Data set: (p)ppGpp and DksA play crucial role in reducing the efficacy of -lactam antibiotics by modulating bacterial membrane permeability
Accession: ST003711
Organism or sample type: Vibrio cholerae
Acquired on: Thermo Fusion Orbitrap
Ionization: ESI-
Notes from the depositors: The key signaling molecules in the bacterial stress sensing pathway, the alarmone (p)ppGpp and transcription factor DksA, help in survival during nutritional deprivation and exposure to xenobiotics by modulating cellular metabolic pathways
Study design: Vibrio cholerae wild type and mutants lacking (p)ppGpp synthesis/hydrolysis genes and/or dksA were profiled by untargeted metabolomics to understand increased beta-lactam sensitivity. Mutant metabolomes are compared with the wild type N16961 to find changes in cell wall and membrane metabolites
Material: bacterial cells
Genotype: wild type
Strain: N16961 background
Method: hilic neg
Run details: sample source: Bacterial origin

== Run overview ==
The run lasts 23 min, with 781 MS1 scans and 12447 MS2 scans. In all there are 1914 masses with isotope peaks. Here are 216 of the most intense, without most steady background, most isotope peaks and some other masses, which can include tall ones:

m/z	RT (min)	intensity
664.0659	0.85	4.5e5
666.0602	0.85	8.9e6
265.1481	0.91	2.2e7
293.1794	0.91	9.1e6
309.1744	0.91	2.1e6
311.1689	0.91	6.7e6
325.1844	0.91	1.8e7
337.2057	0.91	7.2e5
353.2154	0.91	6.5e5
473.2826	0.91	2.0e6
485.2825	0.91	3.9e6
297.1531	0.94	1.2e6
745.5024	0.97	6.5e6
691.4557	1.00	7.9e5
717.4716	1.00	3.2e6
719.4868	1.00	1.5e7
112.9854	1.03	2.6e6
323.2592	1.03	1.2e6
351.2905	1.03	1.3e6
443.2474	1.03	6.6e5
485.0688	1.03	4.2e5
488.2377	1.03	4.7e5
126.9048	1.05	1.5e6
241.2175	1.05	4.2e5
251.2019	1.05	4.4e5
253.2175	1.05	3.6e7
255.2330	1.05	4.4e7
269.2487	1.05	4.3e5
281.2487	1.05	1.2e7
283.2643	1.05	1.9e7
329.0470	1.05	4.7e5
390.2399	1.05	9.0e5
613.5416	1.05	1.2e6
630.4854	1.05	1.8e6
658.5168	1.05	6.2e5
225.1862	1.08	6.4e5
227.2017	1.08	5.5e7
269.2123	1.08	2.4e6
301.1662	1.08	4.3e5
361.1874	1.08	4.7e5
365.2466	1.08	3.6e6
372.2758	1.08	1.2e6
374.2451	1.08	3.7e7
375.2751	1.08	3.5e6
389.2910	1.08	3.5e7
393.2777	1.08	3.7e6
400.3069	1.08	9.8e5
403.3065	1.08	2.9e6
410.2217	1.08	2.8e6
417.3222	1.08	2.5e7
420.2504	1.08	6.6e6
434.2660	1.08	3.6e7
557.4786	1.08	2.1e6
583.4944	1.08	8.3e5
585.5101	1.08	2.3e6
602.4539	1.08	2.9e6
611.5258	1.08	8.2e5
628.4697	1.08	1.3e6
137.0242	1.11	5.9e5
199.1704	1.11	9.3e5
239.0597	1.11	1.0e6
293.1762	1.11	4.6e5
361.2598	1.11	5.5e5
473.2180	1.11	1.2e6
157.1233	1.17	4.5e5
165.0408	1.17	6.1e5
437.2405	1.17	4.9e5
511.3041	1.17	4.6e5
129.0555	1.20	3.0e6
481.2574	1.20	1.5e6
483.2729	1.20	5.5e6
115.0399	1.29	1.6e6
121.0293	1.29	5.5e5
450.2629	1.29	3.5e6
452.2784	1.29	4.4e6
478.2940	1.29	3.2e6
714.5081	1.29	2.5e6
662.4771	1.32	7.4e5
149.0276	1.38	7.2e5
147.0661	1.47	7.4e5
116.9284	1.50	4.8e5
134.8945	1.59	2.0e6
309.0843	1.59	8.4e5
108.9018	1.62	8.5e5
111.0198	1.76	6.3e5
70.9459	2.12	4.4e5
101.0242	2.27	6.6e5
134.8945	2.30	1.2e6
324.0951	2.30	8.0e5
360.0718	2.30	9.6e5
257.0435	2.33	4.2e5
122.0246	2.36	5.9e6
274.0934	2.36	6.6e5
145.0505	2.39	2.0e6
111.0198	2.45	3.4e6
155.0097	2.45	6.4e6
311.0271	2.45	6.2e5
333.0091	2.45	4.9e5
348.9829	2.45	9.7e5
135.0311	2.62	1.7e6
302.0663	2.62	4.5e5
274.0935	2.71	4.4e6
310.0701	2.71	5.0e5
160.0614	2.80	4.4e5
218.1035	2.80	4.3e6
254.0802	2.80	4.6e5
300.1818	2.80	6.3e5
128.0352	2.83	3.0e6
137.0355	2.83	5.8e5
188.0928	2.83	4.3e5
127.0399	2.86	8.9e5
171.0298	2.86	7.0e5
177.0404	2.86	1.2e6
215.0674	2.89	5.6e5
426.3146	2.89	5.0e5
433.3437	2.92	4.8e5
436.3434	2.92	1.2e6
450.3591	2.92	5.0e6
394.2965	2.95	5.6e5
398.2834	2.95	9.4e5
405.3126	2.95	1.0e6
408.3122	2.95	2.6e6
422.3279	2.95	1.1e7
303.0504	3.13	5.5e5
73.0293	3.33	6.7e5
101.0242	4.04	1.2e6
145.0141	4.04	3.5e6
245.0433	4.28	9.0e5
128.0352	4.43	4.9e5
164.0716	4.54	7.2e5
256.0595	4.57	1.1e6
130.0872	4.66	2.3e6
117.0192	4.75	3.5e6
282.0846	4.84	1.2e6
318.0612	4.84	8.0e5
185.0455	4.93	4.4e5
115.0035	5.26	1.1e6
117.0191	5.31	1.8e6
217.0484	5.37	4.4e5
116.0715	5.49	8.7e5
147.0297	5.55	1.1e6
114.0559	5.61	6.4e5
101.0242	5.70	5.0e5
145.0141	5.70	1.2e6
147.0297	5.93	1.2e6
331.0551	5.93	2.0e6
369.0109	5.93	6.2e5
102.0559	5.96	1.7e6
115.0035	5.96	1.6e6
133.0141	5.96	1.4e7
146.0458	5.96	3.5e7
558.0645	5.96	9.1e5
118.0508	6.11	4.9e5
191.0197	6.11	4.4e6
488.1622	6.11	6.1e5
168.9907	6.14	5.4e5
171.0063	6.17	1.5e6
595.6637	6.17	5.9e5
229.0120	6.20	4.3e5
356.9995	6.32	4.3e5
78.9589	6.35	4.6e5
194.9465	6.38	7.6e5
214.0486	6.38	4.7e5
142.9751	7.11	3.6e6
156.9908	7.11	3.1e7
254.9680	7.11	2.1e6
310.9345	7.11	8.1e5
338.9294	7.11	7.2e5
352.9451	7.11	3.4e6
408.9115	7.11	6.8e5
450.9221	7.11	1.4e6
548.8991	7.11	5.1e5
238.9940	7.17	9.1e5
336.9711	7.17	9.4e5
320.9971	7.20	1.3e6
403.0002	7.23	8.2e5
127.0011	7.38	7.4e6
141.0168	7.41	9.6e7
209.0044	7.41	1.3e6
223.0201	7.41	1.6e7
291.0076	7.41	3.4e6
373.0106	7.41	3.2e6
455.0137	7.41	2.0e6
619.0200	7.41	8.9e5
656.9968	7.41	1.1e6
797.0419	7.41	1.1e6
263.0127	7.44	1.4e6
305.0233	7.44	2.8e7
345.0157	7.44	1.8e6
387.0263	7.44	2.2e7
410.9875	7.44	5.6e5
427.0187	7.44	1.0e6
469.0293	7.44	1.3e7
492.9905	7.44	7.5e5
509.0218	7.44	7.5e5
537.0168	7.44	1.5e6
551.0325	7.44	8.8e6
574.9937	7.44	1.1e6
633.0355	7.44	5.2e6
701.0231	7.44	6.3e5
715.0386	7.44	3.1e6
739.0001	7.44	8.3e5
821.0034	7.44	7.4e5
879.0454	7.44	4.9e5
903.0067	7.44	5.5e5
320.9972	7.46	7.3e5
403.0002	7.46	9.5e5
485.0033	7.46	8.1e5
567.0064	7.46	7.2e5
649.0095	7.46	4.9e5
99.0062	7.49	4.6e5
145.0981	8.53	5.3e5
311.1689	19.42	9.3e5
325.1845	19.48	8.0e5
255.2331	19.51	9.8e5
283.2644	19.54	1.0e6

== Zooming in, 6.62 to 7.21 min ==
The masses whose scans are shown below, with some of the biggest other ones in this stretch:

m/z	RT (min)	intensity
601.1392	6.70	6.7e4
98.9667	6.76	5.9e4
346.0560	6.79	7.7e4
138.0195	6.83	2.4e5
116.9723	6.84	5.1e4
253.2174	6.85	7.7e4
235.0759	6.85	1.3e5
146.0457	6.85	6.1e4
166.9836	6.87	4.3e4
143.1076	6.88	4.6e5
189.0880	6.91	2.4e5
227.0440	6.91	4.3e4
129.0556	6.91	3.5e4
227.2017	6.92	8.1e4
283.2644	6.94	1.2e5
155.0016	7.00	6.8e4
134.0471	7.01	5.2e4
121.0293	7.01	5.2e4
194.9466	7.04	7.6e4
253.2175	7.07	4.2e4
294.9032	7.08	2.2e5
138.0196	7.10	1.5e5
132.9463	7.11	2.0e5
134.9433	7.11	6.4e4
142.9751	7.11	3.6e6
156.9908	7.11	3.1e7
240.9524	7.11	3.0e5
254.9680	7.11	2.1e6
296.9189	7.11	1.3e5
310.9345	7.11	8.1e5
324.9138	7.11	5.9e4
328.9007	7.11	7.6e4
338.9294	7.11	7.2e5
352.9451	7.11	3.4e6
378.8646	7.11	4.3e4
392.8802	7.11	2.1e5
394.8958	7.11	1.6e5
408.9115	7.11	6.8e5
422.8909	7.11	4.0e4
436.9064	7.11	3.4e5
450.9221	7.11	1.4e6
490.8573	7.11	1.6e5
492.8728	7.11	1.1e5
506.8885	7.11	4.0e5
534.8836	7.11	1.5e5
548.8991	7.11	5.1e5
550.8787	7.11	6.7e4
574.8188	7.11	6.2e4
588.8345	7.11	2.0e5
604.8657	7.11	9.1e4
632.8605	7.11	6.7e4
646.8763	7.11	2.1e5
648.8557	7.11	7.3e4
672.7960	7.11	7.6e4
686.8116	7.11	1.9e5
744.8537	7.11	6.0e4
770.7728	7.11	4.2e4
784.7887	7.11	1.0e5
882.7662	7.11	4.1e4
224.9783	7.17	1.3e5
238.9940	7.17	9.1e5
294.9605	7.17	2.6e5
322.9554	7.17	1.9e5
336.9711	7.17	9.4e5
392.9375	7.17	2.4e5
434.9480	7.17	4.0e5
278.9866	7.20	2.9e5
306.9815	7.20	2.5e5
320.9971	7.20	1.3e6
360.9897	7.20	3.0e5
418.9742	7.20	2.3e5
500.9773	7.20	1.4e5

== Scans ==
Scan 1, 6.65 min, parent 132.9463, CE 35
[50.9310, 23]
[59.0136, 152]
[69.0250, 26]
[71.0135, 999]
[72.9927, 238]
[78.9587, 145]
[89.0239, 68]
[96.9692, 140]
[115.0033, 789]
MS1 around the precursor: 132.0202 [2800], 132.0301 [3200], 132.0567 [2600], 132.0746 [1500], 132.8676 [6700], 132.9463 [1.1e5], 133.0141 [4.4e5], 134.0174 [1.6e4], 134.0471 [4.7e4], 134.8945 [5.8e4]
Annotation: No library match. Formula: undetermined. The spectrum may be mixed.

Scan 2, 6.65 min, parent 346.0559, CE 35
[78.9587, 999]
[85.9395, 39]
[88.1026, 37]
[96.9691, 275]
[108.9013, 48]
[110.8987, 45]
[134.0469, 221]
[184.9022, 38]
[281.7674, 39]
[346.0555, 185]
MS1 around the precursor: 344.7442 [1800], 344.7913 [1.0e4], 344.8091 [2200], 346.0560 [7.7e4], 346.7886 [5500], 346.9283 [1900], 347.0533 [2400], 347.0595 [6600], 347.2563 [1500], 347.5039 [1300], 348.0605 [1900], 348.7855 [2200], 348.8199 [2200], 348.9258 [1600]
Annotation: Likely adenosine 5'-monophosphate, Nc1ncnc2c1ncn2C1OC(COP(=O)(O)O)C(O)C1O (C10H14N5O7P, [M-H]-). Confidence 0.84. Likely class: Purine nucleotides.
Fragment ions:
- 78.9587 = O3P- metaphosphate
- 96.9691 = H2O4P- dihydrogen phosphate
- 134.0469 = C5H4N5- deprotonated adenine
- 346.0555 = C10H13N5O7P- precursor
Structure candidates for C10H14N5O7P [M-H]-, most likely first:
- adenosine 5'-monophosphate, Nc1ncnc2c1ncn2C1OC(COP(=O)(O)O)C(O)C1O: 0.84
- other: 0.16

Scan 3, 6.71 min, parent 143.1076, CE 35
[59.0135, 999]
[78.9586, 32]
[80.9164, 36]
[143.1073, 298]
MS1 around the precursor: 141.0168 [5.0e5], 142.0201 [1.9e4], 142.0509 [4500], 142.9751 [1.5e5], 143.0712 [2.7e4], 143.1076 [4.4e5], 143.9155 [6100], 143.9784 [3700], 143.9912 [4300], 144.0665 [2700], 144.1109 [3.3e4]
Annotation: Likely formula C8H16O2 ([M-H]-, ion C8H15O2-). Confidence 0.84.
Fragment ions:
- 59.0135 = C2H3O2- (loss of C6H12)
- 143.1073 = C8H15O2- precursor
Structure candidates for C8H16O2 [M-H]-, most likely first:
- octanoate, CCCCCCCC(=O)O: 0.09
- Hexyl acetate, CCCCCCOC(C)=O: 0.06
- 3,3-dimethylhexanoic acid, CCCC(C)(C)CC(=O)O: 0.03
- oct-4-ene-1,2-diol, CCCC=CCC(O)CO: 0.03
- 3,5-dimethylhexanoic acid, CC(C)CC(C)CC(=O)O: 0.03
- other: 0.76

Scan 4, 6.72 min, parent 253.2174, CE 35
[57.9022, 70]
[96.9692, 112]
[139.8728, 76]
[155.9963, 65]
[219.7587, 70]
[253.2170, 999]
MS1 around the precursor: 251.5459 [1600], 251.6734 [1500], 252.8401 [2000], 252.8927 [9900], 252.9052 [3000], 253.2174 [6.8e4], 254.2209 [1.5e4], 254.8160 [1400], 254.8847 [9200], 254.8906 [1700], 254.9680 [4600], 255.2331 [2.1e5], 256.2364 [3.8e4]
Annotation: Tentative composition C16H29O2-. This scan alone may not settle the call.

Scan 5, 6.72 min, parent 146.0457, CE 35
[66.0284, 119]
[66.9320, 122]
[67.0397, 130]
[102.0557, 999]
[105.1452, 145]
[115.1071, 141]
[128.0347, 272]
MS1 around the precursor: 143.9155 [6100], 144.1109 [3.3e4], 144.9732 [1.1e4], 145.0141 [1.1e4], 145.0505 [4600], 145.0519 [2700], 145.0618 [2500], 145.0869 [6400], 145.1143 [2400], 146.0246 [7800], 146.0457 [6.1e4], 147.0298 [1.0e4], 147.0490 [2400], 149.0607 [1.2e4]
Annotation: [M-H]- of C5H9NO4; best candidate, uncertain: glutamic acid, NC(CCC(=O)O)C(=O)O. Confidence 0.56. Likely class: Carboxylic acids and derivatives.
Fragment ions:
- 102.0557 = C4H8NO2- (loss of CO2)
- 128.0347 = C5H6NO3- (loss of H2O)
Structure candidates for C5H9NO4 [M-H]-, most likely first:
- glutamic acid, NC(CCC(=O)O)C(=O)O: 0.56
- 3-Aminopentanedioic acid, NC(CC(=O)O)CC(=O)O: 0.03
- other: 0.41

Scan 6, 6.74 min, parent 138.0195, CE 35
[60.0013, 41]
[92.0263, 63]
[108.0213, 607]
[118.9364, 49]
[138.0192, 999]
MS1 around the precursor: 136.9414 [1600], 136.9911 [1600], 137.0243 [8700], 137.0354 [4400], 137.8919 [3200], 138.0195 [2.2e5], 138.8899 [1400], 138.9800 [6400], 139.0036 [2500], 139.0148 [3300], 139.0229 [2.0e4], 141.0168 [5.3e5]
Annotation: Likely formula C6H5NO3 ([M-H]-, ion C6H4NO3-).

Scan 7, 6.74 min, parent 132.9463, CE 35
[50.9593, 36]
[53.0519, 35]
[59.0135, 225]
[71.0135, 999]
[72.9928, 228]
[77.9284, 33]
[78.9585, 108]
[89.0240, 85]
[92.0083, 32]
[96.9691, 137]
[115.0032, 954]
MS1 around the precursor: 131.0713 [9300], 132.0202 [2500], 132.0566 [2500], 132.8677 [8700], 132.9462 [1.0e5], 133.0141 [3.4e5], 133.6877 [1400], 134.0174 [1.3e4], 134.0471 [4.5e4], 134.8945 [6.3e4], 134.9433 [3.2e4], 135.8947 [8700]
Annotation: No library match. Formula: undetermined. The spectrum may be mixed.

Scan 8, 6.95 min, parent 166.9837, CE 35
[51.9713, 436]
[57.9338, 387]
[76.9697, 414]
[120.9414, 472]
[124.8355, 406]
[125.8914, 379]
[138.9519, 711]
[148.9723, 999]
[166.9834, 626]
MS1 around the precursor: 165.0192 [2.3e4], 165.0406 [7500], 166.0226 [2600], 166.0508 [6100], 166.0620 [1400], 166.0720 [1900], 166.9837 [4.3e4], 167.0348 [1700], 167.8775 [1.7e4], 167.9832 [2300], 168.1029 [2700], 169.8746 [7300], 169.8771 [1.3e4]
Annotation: Likely inorganic or metal-containing ion. Confidence 0.80.

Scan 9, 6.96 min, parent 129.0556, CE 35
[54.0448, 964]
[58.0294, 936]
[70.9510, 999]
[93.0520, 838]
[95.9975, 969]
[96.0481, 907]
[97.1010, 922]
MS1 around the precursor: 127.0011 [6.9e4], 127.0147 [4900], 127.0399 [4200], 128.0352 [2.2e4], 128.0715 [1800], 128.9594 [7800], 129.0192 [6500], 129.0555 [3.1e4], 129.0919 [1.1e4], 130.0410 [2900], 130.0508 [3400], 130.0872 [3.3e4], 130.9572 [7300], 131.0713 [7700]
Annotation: Composition C6H9O3-; not identified further. This scan alone may not settle the call. Some main peaks are unassigned, so the spectrum may be mixed.

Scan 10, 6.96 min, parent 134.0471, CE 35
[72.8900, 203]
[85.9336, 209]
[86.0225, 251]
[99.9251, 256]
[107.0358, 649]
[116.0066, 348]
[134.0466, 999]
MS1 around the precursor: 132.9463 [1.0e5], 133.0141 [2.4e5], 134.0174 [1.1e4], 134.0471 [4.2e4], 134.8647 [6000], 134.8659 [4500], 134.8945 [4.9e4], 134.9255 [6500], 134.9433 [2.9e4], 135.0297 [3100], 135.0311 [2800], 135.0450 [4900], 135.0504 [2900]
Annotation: Composition C5H4N5-; not identified further.

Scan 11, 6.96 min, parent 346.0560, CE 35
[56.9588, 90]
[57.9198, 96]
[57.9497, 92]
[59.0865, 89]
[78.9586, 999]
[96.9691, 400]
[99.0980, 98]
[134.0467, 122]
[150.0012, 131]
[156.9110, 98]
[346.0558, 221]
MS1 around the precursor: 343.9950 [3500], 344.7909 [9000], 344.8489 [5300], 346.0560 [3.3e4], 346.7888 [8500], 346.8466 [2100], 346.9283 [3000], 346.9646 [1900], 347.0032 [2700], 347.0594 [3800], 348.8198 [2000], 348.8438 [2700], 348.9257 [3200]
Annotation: Likely adenosine 5'-monophosphate, Nc1ncnc2c1ncn2C1OC(COP(=O)(O)O)C(O)C1O (C10H14N5O7P, [M-H]-). Confidence 0.82. Likely class: Purine nucleotides.
Fragment ions:
- 78.9586 = O3P- metaphosphate
- 96.9691 = H2O4P- dihydrogen phosphate
- 134.0467 = C5H4N5- deprotonated adenine
- 346.0558 = C10H13N5O7P- precursor
Structure candidates for C10H14N5O7P [M-H]-, most likely first:
- adenosine 5'-monophosphate, Nc1ncnc2c1ncn2C1OC(COP(=O)(O)O)C(O)C1O: 0.82
- other: 0.18

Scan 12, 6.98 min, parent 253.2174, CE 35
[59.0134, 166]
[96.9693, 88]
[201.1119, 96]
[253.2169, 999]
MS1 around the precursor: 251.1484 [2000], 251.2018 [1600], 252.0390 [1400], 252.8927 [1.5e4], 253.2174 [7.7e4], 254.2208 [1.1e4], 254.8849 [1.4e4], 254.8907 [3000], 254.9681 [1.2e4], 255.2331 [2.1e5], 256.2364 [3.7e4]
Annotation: Tentative composition C16H29O2-.

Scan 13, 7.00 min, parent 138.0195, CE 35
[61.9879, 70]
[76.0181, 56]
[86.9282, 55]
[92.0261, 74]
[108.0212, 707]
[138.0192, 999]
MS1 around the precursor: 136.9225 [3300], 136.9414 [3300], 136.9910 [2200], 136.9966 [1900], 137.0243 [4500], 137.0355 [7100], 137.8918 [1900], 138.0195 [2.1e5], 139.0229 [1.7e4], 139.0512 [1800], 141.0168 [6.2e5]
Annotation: Likely formula C6H5NO3 ([M-H]-, ion C6H4NO3-).

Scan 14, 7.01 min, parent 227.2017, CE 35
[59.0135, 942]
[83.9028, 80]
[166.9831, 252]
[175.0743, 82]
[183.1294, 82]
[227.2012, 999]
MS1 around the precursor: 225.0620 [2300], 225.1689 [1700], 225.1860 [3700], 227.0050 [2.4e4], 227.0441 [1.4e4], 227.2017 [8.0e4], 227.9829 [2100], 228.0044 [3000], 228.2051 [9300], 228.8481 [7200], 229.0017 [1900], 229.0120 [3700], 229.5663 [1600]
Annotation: Likely formula C14H28O2 ([M-H]-, ion C14H27O2-). Confidence 0.74.
Fragment ions:
- 59.0135 = C2H3O2-
- 227.2012 = C14H27O2- precursor
Structure candidates for C14H28O2 [M-H]-, most likely first:
- Dodecyl acetate, CCCCCCCCCCCCOC(C)=O: 0.25
- other: 0.75

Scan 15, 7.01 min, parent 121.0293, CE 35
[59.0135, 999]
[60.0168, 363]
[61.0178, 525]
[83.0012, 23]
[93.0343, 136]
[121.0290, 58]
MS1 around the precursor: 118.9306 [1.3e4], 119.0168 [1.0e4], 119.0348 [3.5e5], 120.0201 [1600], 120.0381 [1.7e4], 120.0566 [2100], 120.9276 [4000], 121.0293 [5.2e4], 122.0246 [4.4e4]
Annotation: Likely formula C7H6O2 ([M-H]-, ion C7H5O2-).

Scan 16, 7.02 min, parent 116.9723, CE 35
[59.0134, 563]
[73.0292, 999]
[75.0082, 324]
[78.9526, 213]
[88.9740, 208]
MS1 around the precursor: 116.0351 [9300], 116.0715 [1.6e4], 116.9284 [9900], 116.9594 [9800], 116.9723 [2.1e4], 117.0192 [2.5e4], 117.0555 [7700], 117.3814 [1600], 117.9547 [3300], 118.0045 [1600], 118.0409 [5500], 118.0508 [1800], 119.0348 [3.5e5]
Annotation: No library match. Formula: undetermined. The spectrum may be mixed.

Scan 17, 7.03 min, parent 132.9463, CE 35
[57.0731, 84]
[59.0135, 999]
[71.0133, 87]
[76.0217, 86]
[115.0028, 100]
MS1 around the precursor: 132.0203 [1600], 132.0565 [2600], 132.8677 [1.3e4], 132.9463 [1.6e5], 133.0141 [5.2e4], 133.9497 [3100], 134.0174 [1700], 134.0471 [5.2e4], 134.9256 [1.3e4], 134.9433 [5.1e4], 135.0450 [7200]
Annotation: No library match. Formula: undetermined.

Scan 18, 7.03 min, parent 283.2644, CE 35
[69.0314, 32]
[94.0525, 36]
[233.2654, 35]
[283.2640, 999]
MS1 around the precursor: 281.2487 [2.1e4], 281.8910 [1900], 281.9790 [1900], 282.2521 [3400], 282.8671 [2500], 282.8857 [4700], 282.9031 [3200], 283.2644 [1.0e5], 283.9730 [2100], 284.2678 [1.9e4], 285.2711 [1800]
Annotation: Tentative composition C18H35O2-.

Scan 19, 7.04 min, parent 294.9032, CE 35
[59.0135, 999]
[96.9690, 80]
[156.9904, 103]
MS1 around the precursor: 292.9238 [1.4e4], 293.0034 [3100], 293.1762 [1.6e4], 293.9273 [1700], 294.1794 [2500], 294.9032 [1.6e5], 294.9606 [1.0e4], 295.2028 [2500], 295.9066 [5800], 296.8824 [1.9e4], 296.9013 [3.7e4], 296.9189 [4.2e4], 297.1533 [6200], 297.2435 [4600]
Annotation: Likely salt cluster ion: C4H6O8ClK2-. Confidence 0.97.

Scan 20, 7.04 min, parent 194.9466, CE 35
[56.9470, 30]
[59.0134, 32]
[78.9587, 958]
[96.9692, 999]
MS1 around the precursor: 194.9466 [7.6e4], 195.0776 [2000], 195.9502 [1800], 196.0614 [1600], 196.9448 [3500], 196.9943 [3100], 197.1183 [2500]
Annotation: Likely salt cluster ion: C2H5O6PK-. Confidence 0.93.

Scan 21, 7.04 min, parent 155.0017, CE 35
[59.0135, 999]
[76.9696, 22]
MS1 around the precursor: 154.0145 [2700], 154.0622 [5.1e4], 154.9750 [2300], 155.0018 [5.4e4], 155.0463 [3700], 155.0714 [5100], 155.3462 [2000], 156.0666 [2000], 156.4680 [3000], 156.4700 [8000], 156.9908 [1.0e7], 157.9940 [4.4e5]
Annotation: Tentative composition C3H7O5S-. This spectrum alone may not be enough to confirm it. Confidence 0.82.
Fragment ions:
- 59.0135 = C2H3O2- (loss of CH4O3S)
Structure candidates for C3H8O5S [M-H]-, most likely first:
- LLQ, O=S(=O)(O)CC(O)CO: 0.45
- 2,2-dihydroxypropane-1-sulfonic acid, CC(O)(O)CS(=O)(=O)O: 0.03
- other: 0.52

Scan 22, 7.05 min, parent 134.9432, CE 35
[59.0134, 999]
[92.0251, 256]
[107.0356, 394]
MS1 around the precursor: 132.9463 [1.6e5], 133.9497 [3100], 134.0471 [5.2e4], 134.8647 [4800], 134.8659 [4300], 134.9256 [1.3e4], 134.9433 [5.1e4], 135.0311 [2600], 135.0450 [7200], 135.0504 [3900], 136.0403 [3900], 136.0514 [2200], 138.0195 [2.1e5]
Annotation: Likely inorganic or metal-containing ion. This scan alone may not settle the call. Confidence 0.78.

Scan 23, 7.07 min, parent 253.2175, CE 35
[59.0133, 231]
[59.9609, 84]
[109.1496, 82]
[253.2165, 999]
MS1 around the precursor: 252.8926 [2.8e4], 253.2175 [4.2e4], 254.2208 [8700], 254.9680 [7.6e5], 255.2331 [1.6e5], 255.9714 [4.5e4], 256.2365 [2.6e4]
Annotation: Tentative composition C16H29O2-. Confidence 0.68.
Fragment ions:
- 59.0133 = C2H3O2-
- 253.2165 = C16H29O2- precursor
Structure candidates for C16H30O2 [M-H]-, most likely first:
- 11Z-Tetradecenyl acetate, CCC=CCCCCCCCCCCOC(C)=O: 0.25
- other: 0.75

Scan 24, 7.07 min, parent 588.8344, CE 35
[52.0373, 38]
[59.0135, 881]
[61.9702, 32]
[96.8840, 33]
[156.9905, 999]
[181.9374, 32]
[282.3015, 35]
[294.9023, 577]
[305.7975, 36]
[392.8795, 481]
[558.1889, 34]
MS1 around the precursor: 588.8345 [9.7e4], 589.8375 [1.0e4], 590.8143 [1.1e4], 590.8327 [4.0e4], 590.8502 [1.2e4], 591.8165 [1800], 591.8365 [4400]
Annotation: Likely salt cluster ion: C8H7O14ClF3Na4K2-. Confidence 0.64.

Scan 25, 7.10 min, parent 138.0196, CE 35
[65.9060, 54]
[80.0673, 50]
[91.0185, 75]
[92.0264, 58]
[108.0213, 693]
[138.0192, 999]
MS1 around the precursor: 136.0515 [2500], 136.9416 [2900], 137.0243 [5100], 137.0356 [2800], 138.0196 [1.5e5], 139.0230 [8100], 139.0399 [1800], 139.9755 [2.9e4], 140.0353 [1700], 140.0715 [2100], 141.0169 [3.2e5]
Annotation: Likely formula C6H5NO3 ([M-H]-, ion C6H4NO3-).

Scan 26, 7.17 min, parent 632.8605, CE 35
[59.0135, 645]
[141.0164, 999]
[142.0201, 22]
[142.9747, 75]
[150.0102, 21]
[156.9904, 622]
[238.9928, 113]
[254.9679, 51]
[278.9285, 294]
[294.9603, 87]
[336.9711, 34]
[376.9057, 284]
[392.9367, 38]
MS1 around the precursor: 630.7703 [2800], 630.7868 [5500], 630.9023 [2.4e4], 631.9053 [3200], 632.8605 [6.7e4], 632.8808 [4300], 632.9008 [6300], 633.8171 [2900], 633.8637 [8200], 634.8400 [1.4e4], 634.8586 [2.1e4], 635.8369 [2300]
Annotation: Likely salt cluster ion: C7H13O20P2Na5K-. Confidence 0.77.

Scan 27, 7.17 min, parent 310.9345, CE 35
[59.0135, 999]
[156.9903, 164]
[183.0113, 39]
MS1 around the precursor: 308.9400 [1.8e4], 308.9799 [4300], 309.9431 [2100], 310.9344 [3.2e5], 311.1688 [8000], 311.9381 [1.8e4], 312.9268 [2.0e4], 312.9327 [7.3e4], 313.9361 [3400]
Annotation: Likely salt cluster ion: C4H10O9PK2-. Confidence 0.96.

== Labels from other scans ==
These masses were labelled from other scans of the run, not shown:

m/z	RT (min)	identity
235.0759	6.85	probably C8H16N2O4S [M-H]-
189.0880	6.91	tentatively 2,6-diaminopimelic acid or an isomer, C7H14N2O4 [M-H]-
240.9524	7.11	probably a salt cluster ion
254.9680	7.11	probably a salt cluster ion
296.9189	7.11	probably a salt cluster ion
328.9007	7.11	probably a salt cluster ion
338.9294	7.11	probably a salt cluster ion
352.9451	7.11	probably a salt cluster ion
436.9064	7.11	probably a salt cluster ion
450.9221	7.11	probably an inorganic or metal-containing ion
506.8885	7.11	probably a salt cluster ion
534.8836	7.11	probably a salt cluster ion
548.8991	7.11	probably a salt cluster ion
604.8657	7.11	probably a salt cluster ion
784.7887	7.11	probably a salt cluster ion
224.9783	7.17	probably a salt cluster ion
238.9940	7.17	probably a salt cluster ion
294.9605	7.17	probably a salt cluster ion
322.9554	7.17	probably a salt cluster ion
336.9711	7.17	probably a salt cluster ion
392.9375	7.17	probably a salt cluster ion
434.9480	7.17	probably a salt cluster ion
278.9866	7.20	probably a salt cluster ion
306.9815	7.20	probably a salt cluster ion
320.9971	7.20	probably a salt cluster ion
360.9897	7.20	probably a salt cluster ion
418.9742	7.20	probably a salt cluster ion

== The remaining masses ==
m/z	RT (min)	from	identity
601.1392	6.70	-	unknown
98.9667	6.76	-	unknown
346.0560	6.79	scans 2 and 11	likely adenosine 5'-monophosphate, C10H14N5O7P [M-H]-
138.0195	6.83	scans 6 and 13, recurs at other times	probably C6H5NO3 [M-H]- (perhaps background, or a peak's tail)
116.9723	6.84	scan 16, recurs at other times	unknown (perhaps background, or a peak's tail)
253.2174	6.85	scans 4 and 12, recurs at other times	tentatively C16H29O2- (perhaps background, or a peak's tail)
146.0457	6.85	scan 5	tentatively glutamic acid, C5H9NO4 [M-H]-
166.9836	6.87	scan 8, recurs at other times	probably an inorganic or metal-containing ion (perhaps background, or a peak's tail)
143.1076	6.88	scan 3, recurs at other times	probably C8H16O2 [M-H]- (perhaps background, or a peak's tail)
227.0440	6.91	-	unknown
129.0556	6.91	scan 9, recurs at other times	probably C6H9O3- (the spectrum may be mixed) (perhaps background, or a peak's tail)
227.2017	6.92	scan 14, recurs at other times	probably C14H28O2 [M-H]- (perhaps background, or a peak's tail)
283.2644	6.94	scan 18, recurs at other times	tentatively C18H35O2- (perhaps background, or a peak's tail)
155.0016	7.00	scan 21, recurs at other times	tentatively C3H7O5S- (perhaps background, or a peak's tail)
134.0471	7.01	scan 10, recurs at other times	probably C5H4N5- (perhaps background, or a peak's tail)
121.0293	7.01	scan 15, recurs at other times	probably C7H6O2 [M-H]- (perhaps background, or a peak's tail)
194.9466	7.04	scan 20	probably a salt cluster ion
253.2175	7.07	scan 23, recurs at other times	tentatively C16H29O2- (perhaps background, or a peak's tail)
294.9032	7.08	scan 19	probably a salt cluster ion
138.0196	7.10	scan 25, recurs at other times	probably C6H5NO3 [M-H]- (perhaps background, or a peak's tail)
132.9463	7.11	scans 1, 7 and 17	unknown
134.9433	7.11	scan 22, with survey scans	probably an isotope peak of 132.9463
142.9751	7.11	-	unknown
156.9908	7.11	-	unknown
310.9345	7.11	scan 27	probably a salt cluster ion
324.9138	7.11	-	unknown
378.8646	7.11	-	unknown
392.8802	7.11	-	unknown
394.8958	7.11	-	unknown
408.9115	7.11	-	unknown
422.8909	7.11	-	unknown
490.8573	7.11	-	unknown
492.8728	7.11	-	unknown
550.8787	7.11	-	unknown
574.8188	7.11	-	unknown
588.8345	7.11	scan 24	probably a salt cluster ion
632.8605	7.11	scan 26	probably a salt cluster ion
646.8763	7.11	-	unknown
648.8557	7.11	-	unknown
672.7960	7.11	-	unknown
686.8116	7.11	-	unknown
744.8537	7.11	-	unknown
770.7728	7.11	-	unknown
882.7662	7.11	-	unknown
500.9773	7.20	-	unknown